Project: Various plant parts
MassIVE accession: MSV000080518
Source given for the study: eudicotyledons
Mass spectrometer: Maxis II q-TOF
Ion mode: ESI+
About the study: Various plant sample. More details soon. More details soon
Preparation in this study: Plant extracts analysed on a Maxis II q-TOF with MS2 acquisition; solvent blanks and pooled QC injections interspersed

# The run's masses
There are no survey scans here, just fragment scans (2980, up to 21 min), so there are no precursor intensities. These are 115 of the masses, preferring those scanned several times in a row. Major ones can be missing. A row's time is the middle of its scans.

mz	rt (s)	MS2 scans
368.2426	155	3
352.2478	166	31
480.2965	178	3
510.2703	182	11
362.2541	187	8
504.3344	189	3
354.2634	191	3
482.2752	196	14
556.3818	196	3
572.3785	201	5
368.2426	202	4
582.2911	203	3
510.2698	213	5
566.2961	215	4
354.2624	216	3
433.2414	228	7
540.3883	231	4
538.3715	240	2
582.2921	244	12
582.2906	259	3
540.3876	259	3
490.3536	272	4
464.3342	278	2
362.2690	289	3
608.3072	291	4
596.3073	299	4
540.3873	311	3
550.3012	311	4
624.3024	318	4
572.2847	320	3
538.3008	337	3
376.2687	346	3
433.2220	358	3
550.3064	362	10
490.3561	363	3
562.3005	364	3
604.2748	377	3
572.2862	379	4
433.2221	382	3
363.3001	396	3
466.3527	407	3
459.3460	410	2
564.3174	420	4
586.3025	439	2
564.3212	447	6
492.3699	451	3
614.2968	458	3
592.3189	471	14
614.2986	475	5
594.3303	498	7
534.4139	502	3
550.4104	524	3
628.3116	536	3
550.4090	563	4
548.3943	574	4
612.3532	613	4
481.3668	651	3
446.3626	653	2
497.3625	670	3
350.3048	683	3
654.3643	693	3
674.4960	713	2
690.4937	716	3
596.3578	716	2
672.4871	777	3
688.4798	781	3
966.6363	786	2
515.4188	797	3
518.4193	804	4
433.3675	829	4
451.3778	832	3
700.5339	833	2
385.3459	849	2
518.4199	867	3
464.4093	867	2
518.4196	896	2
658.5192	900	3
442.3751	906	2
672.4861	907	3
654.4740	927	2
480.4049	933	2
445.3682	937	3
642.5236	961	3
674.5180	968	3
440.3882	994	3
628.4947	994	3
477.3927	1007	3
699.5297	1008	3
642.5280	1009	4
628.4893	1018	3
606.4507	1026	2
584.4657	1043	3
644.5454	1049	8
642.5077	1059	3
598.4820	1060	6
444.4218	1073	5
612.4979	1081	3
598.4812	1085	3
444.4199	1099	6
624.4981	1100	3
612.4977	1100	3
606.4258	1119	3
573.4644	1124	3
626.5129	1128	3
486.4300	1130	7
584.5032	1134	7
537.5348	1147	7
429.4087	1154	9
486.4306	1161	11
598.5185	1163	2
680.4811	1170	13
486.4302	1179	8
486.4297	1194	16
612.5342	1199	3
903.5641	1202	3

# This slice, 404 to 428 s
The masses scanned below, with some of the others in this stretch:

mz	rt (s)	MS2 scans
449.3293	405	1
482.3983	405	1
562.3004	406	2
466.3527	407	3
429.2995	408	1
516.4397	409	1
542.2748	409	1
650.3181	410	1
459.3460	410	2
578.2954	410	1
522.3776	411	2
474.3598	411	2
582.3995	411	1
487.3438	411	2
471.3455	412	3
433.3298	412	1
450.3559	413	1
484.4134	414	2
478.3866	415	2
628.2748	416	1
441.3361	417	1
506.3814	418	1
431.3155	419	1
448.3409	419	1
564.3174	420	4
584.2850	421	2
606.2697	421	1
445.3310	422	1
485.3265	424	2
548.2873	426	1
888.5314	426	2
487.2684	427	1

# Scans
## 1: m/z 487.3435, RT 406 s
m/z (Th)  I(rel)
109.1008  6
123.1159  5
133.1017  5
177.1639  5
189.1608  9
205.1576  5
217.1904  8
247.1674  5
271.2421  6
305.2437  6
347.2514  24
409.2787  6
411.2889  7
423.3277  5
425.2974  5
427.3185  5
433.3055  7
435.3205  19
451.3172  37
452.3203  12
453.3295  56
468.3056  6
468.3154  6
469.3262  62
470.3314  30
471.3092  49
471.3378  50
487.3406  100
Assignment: Ion formula probably C30H47O5+. A better scan would help confirm this.

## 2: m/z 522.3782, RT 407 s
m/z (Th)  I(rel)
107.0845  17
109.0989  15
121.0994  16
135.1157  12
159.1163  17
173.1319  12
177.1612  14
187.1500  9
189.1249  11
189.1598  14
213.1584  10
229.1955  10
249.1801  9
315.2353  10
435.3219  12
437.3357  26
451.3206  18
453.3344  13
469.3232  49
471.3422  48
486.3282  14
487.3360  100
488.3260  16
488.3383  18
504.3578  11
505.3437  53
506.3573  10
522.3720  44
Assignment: Ion formula C30H52NO6+; adduct and structure open. A better scan would help confirm this.

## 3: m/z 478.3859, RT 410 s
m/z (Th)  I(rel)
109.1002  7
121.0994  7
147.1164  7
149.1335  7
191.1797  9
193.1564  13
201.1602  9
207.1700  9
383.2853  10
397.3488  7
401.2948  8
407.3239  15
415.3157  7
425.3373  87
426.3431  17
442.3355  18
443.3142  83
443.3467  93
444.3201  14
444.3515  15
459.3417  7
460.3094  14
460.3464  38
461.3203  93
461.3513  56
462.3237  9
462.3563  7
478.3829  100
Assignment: Mass differences fit H2O + NH3 to 443.3467. No formula scored well. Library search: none.

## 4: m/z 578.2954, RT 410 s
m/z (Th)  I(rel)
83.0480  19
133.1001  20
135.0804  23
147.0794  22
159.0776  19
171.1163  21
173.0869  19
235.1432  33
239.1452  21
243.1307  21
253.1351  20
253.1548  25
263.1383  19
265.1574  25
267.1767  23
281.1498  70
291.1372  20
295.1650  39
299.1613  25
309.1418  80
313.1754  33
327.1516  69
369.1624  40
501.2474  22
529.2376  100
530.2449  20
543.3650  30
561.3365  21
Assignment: Ion formula probably C30H44NO10+. Estimated probability 0.54.
Fragment ions: m/z 83.0480 C5H7O+ | m/z 133.1001 C10H13+ | m/z 135.0804 C9H11O+ | m/z 147.0794 C10H11O+ | m/z 171.1163 C13H15+ | m/z 239.1452 C17H19O+ | m/z 265.1574 C19H21O+ | m/z 281.1498 C19H21O2+ | m/z 291.1372 C20H19O2+ | m/z 299.1613 C19H23O3+ | m/z 501.2474 C28H37O8+ loss of C2H7NO2 | m/z 529.2376 C29H37O9+

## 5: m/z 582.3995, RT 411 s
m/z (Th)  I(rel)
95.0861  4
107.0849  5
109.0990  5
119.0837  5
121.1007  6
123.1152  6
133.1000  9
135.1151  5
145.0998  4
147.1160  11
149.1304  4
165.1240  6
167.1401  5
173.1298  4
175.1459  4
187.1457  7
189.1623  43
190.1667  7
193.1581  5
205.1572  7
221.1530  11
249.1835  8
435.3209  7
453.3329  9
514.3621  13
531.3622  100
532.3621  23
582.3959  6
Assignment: Ion formula C32H56NO8+; adduct and structure open.

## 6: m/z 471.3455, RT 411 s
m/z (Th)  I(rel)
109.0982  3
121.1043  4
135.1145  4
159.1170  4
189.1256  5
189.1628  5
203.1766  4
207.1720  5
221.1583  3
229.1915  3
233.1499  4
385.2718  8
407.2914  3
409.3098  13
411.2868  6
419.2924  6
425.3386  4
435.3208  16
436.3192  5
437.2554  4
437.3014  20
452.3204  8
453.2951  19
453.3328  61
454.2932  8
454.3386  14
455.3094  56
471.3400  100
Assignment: Ion formula C30H47O4+; adduct and structure open. Estimated probability 0.98.
Structure candidates for C30H46O4 [M+H]+, most likely first: enoxolone, CC1(C(=O)O)CCC2(C)CCC3(C)C(=CC(=O)C4C5(C)CCC(O)C(C)(C)C5CCC43C)C2C1 12% | other 88%
Fragment ions: m/z 159.1170 C12H15+ | m/z 189.1256 C13H17O+ | m/z 207.1720 C14H23O+ | m/z 385.2718 C25H37O3+ loss of C5H10O | m/z 407.2914 C28H39O2+ | m/z 409.3098 C28H41O2+ loss of C2H6O2 | m/z 411.2868 C27H39O3+ loss of C3H8O | m/z 419.2924 C29H39O2+ | m/z 425.3386 C29H45O2+ loss of CH2O2 | m/z 435.3208 C30H43O2+ loss of 2 H2O | m/z 437.3014 C29H41O3+ | m/z 453.3328 C30H45O3+ loss of H2O | m/z 455.3094 C29H43O4+ loss of CH4

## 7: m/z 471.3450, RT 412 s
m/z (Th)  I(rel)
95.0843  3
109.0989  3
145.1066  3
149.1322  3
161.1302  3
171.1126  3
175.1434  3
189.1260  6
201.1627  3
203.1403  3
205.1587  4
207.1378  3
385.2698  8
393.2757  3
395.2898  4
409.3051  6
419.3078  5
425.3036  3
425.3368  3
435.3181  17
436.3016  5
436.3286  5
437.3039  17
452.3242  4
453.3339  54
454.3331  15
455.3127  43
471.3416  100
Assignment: Ion formula C30H47O4+; adduct and structure open. Estimated probability 0.99.
Fragment ions: m/z 95.0843 C7H11+ | m/z 189.1260 C13H17O+ | m/z 201.1627 C15H21+ | m/z 203.1403 C14H19O+ | m/z 205.1587 C14H21O+ | m/z 207.1378 C13H19O2+ | m/z 385.2698 C25H37O3+ loss of C5H10O | m/z 393.2757 C27H37O2+ | m/z 395.2898 C27H39O2+ loss of C3H8O2 | m/z 409.3051 C28H41O2+ loss of C2H6O2 | m/z 425.3036 C28H41O3+ loss of C2H6O | m/z 425.3368 C29H45O2+ loss of CH2O2 | m/z 437.3039 C29H41O3+ | m/z 453.3339 C30H45O3+ loss of H2O | m/z 455.3127 C29H43O4+ loss of CH4 | m/z 471.3416 precursor

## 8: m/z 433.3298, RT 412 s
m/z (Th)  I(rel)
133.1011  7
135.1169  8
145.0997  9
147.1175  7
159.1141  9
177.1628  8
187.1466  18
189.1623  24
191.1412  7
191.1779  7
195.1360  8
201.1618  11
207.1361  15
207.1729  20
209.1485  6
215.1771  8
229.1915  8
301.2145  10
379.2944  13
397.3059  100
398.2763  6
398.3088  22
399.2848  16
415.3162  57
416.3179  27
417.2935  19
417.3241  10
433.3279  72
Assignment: Ion formula C27H45O4+; adduct and structure open. Estimated probability 0.97.
Fragment ions: m/z 133.1011 C10H13+ | m/z 145.0997 C11H13+ | m/z 147.1175 C11H15+ | m/z 177.1628 C13H21+ | m/z 187.1466 C14H19+ | m/z 191.1412 C13H19O+ | m/z 195.1360 C12H19O2+ | m/z 201.1618 C15H21+ | m/z 207.1361 C13H19O2+ | m/z 207.1729 C14H23O+ | m/z 215.1771 C16H23+ | m/z 301.2145 C20H29O2+ | m/z 379.2944 C27H39O+ loss of 3 H2O | m/z 397.3059 C27H41O2+ loss of 2 H2O | m/z 399.2848 C26H39O3+ | m/z 415.3162 C27H43O3+ loss of H2O | m/z 433.3279 precursor

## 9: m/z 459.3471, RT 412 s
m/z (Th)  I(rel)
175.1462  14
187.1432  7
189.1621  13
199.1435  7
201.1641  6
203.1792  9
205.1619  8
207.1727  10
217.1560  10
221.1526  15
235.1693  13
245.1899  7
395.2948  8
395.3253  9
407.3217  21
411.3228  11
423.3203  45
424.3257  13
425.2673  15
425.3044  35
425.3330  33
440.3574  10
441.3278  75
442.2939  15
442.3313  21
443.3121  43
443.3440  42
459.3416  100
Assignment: Ion formula probably C29H47O4+. This ion alone may not settle the call.

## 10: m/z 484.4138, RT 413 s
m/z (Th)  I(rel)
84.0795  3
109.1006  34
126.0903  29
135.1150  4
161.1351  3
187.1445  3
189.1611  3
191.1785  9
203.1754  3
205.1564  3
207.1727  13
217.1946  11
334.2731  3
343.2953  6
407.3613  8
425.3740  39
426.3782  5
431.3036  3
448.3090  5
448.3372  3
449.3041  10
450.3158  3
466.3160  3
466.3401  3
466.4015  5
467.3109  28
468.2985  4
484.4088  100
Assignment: C32H54NO2+; most likely C32H53NO2 as [M+H]+. No structure assigned. Estimated probability 0.85.
Fragment ions: m/z 84.0795 C5H10N+ | m/z 109.1006 C8H13+ | m/z 126.0903 C7H12NO+ | m/z 205.1564 C14H21O+ | m/z 207.1727 C14H23O+ | m/z 217.1946 C16H25+ | m/z 334.2731 C21H36NO2+ | m/z 343.2953 C24H39O+ | m/z 425.3740 C30H49O+ loss of C2H5NO | m/z 466.4015 C32H52NO+ loss of H2O | m/z 484.4088 precursor

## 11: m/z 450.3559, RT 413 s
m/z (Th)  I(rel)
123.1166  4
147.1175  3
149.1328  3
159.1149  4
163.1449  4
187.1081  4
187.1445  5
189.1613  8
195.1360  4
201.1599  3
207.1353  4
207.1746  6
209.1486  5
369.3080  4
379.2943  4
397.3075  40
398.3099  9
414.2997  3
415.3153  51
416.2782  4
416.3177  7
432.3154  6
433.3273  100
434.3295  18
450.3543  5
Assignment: C27H48NO4+; most likely C27H44O4 as [M+NH4]+. No structure assigned. Estimated probability 0.95.
Fragment ions: m/z 159.1149 C12H15+ | m/z 195.1360 C12H19O2+ | m/z 207.1746 C14H23O+ | m/z 397.3075 C27H41O2+ loss of 2 H2O + NH3 | m/z 415.3153 C27H43O3+ loss of H2O + NH3 | m/z 433.3273 C27H45O4+ loss of NH3 | m/z 450.3543 precursor

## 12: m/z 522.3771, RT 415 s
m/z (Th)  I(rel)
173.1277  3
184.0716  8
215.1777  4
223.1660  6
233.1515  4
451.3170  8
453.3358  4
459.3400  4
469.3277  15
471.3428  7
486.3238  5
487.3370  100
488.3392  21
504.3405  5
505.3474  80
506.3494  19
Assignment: C30H52NO6+; most likely C30H48O6 as [M+NH4]+. No structure assigned. Estimated probability 0.91.
Fragment ions: m/z 451.3170 C30H43O3+ | m/z 469.3277 C30H45O4+ loss of 2 H2O + NH3 | m/z 487.3370 C30H47O5+ loss of H2O + NH3 | m/z 505.3474 C30H49O6+ loss of NH3

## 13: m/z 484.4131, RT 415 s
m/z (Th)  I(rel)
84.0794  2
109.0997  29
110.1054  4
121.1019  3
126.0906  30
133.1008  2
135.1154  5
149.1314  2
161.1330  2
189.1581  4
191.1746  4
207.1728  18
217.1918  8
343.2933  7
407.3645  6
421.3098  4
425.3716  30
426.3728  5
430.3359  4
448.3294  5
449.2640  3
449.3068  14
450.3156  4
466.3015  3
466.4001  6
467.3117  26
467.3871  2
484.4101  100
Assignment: Mass differences fit H2O to 466.4001. Ranked ion formulas (unconfirmed): C27H54N3O4+ 0.54. The first would be C27H53N3O4 as [M+H]+. Under C27H54N3O4+: peaks explained: 467.3871 C27H51N2O4+, 466.4001 C27H52N3O3+, 425.3716 C25H49N2O3+, 407.3645 C25H47N2O2+, 343.2933 C19H39N2O3+, 217.1918 C11H25N2O2+, 207.1728 C14H23O+, 133.1008 C10H13+, 126.0906 C7H12NO+, 109.0997 C8H13+, 84.0794 C5H10N+. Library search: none.

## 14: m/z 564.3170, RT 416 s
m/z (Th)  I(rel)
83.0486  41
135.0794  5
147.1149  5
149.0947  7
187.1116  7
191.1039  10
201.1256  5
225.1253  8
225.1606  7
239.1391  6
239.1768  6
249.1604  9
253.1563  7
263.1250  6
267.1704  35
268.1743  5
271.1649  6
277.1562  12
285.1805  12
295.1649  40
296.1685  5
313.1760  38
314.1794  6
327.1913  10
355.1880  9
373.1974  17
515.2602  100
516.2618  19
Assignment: Ion formula probably C30H46NO9+. Estimated probability 0.80. Class: Prenol lipids.
Fragment ions: m/z 83.0486 C5H7O+ | m/z 135.0794 C9H11O+ | m/z 147.1149 C11H15+ | m/z 149.0947 C10H13O+ | m/z 187.1116 C13H15O+ | m/z 201.1256 C14H17O+ | m/z 225.1253 C16H17O+ | m/z 225.1606 C17H21+ | m/z 239.1768 C18H23+ | m/z 249.1604 C19H21+ | m/z 253.1563 C18H21O+ | m/z 263.1250 C15H19O4+ | m/z 277.1562 C20H21O+ | m/z 313.1760 C20H25O3+ | m/z 327.1913 C21H27O3+ | m/z 355.1880 C22H27O4+ | m/z 373.1974 C22H29O5+ | m/z 515.2602 C29H39O8+

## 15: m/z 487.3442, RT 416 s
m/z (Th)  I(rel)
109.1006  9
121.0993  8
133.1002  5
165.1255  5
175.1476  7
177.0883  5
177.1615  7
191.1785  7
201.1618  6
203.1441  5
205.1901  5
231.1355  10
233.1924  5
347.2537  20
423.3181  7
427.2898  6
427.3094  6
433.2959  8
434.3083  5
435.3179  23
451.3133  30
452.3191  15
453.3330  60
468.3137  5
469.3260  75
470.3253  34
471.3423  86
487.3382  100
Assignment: Ion formula C30H47O5+; adduct and structure open. A better scan would help confirm this.

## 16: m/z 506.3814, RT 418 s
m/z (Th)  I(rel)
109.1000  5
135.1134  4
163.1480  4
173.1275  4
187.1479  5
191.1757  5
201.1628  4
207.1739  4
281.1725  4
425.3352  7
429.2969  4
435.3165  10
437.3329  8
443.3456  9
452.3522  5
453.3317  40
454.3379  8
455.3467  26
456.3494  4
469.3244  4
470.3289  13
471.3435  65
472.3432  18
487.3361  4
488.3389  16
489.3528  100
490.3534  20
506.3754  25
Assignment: Ion formula probably C30H52NO5+. Estimated probability 0.75.
Fragment ions: m/z 109.1000 C8H13+ | m/z 187.1479 C14H19+ | m/z 201.1628 C15H21+ | m/z 207.1739 C14H23O+ | m/z 281.1725 C16H25O4+ | m/z 429.2969 C27H41O4+ | m/z 452.3522 C30H46NO2+ loss of 3 H2O | m/z 453.3317 C30H45O3+ loss of 2 H2O + NH3 | m/z 471.3435 C30H47O4+ loss of H2O + NH3 | m/z 472.3432 C29H46NO4+ | m/z 489.3528 C30H49O5+ loss of NH3

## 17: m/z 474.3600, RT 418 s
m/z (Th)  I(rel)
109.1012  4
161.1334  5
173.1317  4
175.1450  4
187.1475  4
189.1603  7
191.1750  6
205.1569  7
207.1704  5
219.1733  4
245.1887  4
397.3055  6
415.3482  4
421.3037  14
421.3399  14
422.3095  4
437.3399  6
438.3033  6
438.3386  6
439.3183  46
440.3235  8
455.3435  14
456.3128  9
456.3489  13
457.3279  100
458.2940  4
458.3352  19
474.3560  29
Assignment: Ion formula probably C29H48NO4+. Estimated probability 0.78.
Fragment ions: m/z 205.1569 C14H21O+ | m/z 397.3055 C27H41O2+ loss of C2H7NO2 | m/z 438.3386 C29H44NO2+ loss of 2 H2O | m/z 439.3183 C29H43O3+ loss of H2O + NH3 | m/z 456.3489 C29H46NO3+ loss of H2O | m/z 457.3279 C29H45O4+ loss of NH3 | m/z 474.3560 precursor

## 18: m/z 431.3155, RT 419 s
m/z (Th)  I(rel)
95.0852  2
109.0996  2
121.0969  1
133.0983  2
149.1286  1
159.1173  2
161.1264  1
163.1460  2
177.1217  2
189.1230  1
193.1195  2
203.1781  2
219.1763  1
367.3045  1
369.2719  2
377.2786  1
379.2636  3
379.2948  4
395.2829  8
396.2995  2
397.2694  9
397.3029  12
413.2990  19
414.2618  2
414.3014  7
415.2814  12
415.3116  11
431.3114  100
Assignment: Ion formula probably C27H43O4+.

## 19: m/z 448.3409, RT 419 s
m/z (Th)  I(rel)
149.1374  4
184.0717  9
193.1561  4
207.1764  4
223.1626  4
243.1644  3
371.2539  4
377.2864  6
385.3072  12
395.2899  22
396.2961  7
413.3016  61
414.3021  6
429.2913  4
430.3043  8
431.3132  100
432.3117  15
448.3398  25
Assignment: Ion formula C27H46NO4+; adduct and structure open. Estimated probability 0.99.
Fragment ions: m/z 377.2864 C27H37O+ | m/z 385.3072 C26H41O2+ loss of CH5NO2 | m/z 395.2899 C27H39O2+ loss of 2 H2O + NH3 | m/z 413.3016 C27H41O3+ loss of H2O + NH3 | m/z 431.3132 C27H43O4+ loss of NH3 | m/z 432.3117 C26H42NO4+ loss of CH4 | m/z 448.3398 precursor

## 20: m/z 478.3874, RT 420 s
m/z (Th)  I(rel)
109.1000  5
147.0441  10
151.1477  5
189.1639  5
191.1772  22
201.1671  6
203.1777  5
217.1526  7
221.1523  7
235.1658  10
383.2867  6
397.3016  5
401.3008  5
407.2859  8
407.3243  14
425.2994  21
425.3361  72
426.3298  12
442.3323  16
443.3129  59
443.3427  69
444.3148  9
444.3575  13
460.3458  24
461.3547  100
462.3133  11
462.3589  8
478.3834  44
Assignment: Ion formula probably C29H52NO4+.

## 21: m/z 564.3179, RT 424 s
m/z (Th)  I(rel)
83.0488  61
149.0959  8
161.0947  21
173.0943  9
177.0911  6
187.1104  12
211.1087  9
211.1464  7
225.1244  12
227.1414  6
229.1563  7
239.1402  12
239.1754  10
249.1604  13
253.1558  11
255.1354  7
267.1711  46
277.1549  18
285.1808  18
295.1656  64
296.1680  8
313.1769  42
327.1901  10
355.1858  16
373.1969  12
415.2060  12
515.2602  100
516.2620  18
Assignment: C30H46NO9+; most likely C30H42O9 as [M+NH4]+. No structure assigned. Estimated probability 0.80. Class: Prenol lipids.
Structure candidates for C30H42O9 [M+NH4]+, most likely first: CC=C(C)C(=O)OC1C(C)=CC23OC2(CC(C)C3OC(C)=O)C(=O)C(C)C(OC(C)=O)C2C(C1OC)C2(C)C 15% | CC=C(C)C(=O)OC1C(C)C(=O)C23CC(C)C(OC(C)=O)C2(C=C(C)C(OC(C)=O)C(OC)C2C1C2(C)C)O3 (in silico) 4% | other 81%
Fragment ions: m/z 83.0488 C5H7O+ | m/z 149.0959 C10H13O+ | m/z 161.0947 C11H13O+ | m/z 173.0943 C12H13O+ | m/z 177.0911 C11H13O2+ | m/z 187.1104 C13H15O+ | m/z 211.1464 C16H19+ | m/z 225.1244 C16H17O+ | m/z 227.1414 C16H19O+ | m/z 229.1563 C16H21O+ | m/z 239.1402 C17H19O+ | m/z 249.1604 C19H21+ | m/z 253.1558 C18H21O+ | m/z 255.1354 C17H19O2+ | m/z 267.1711 C19H23O+ | m/z 277.1549 C20H21O+ | m/z 295.1656 C20H23O2+ | m/z 313.1769 C20H25O3+ | m/z 355.1858 C22H27O4+ | m/z 373.1969 C22H29O5+ | m/z 415.2060 C24H31O6+ | m/z 515.2602 C29H39O8+

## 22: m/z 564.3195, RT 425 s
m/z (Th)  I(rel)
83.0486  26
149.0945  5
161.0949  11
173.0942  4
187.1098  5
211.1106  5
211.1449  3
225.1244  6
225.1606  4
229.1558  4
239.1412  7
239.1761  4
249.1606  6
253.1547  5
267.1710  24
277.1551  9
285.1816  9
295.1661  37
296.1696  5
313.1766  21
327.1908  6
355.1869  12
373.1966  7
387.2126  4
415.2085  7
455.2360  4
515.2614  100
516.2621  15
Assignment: C30H46NO9+; most likely C30H42O9 as [M+NH4]+. No structure assigned. Estimated probability 0.99. Class: Prenol lipids.
Structure candidates for C30H42O9 [M+NH4]+, most likely first: CC=C(C)C(=O)OC1C(C)=CC23OC2(CC(C)C3OC(C)=O)C(=O)C(C)C(OC(C)=O)C2C(C1OC)C2(C)C 12% | CC=C(C)C(=O)OC1C(C)C(=O)C23CC(C)C(OC(C)=O)C2(C=C(C)C(OC(C)=O)C(OC)C2C1C2(C)C)O3 (in silico) 5% | other 83%
Fragment ions: m/z 83.0486 C5H7O+ | m/z 149.0945 C10H13O+ | m/z 161.0949 C11H13O+ | m/z 173.0942 C12H13O+ | m/z 187.1098 C13H15O+ | m/z 211.1106 C15H15O+ | m/z 225.1244 C16H17O+ | m/z 229.1558 C16H21O+ | m/z 239.1412 C17H19O+ | m/z 239.1761 C18H23+ | m/z 249.1606 C19H21+ | m/z 267.1710 C19H23O+ | m/z 277.1551 C20H21O+ | m/z 285.1816 C19H25O2+ | m/z 295.1661 C20H23O2+ | m/z 313.1766 C20H25O3+ | m/z 355.1869 C22H27O4+ | m/z 373.1966 C22H29O5+ | m/z 415.2085 C24H31O6+ | m/z 515.2614 C29H39O8+

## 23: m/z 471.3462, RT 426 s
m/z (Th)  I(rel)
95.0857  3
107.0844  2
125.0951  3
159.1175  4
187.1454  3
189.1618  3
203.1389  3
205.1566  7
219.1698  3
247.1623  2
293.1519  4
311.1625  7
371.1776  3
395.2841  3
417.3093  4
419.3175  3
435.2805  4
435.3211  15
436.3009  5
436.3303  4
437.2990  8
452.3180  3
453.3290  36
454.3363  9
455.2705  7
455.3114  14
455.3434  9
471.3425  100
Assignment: Ion formula probably C30H47O4+.

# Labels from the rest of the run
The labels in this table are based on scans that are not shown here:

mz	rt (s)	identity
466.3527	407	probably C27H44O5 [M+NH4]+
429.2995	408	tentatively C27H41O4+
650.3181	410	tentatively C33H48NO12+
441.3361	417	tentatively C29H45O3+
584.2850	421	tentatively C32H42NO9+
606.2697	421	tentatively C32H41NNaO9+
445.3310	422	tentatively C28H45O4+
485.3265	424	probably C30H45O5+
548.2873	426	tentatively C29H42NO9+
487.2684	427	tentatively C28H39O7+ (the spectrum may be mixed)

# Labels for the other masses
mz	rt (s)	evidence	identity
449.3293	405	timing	probably [M+H]+ of the molecule that gives 466.3527 (C27H44O5)
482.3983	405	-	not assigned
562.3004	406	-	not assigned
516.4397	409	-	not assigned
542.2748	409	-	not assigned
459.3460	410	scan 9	tentatively C29H47O4+
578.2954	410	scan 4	tentatively C30H44NO10+
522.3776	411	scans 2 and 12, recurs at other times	probably C30H48O6 [M+NH4]+ (perhaps background, or a peak's tail)
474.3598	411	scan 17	tentatively C29H48NO4+
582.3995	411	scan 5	probably C32H56NO8+
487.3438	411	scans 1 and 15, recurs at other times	tentatively C30H47O5+ (perhaps background, or a peak's tail)
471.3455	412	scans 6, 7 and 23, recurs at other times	C30H47O4+ (perhaps background, or a peak's tail)
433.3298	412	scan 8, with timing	probably [M+H]+ of the molecule that gives 450.3559 (C27H44O4)
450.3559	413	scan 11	probably C27H44O4 [M+NH4]+
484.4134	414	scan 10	probably C32H53NO2 [M+H]+
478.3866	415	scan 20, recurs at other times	tentatively C29H52NO4+ (perhaps background, or a peak's tail)
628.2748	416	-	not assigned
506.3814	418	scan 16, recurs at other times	tentatively C30H52NO5+ (perhaps background, or a peak's tail)
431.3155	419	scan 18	tentatively C27H43O4+
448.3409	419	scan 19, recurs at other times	C27H46NO4+ (perhaps background, or a peak's tail)
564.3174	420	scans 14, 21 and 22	probably C30H42O9 [M+NH4]+
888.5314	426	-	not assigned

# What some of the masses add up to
- At 407 s, 2 masses probably come from one molecule, C27H44O5: 466.3527 [M+NH4]+ and 449.3293 [M+H]+.
- At 413 s, 2 masses probably come from one molecule, C27H44O4: 450.3559 [M+NH4]+ and 433.3298 [M+H]+.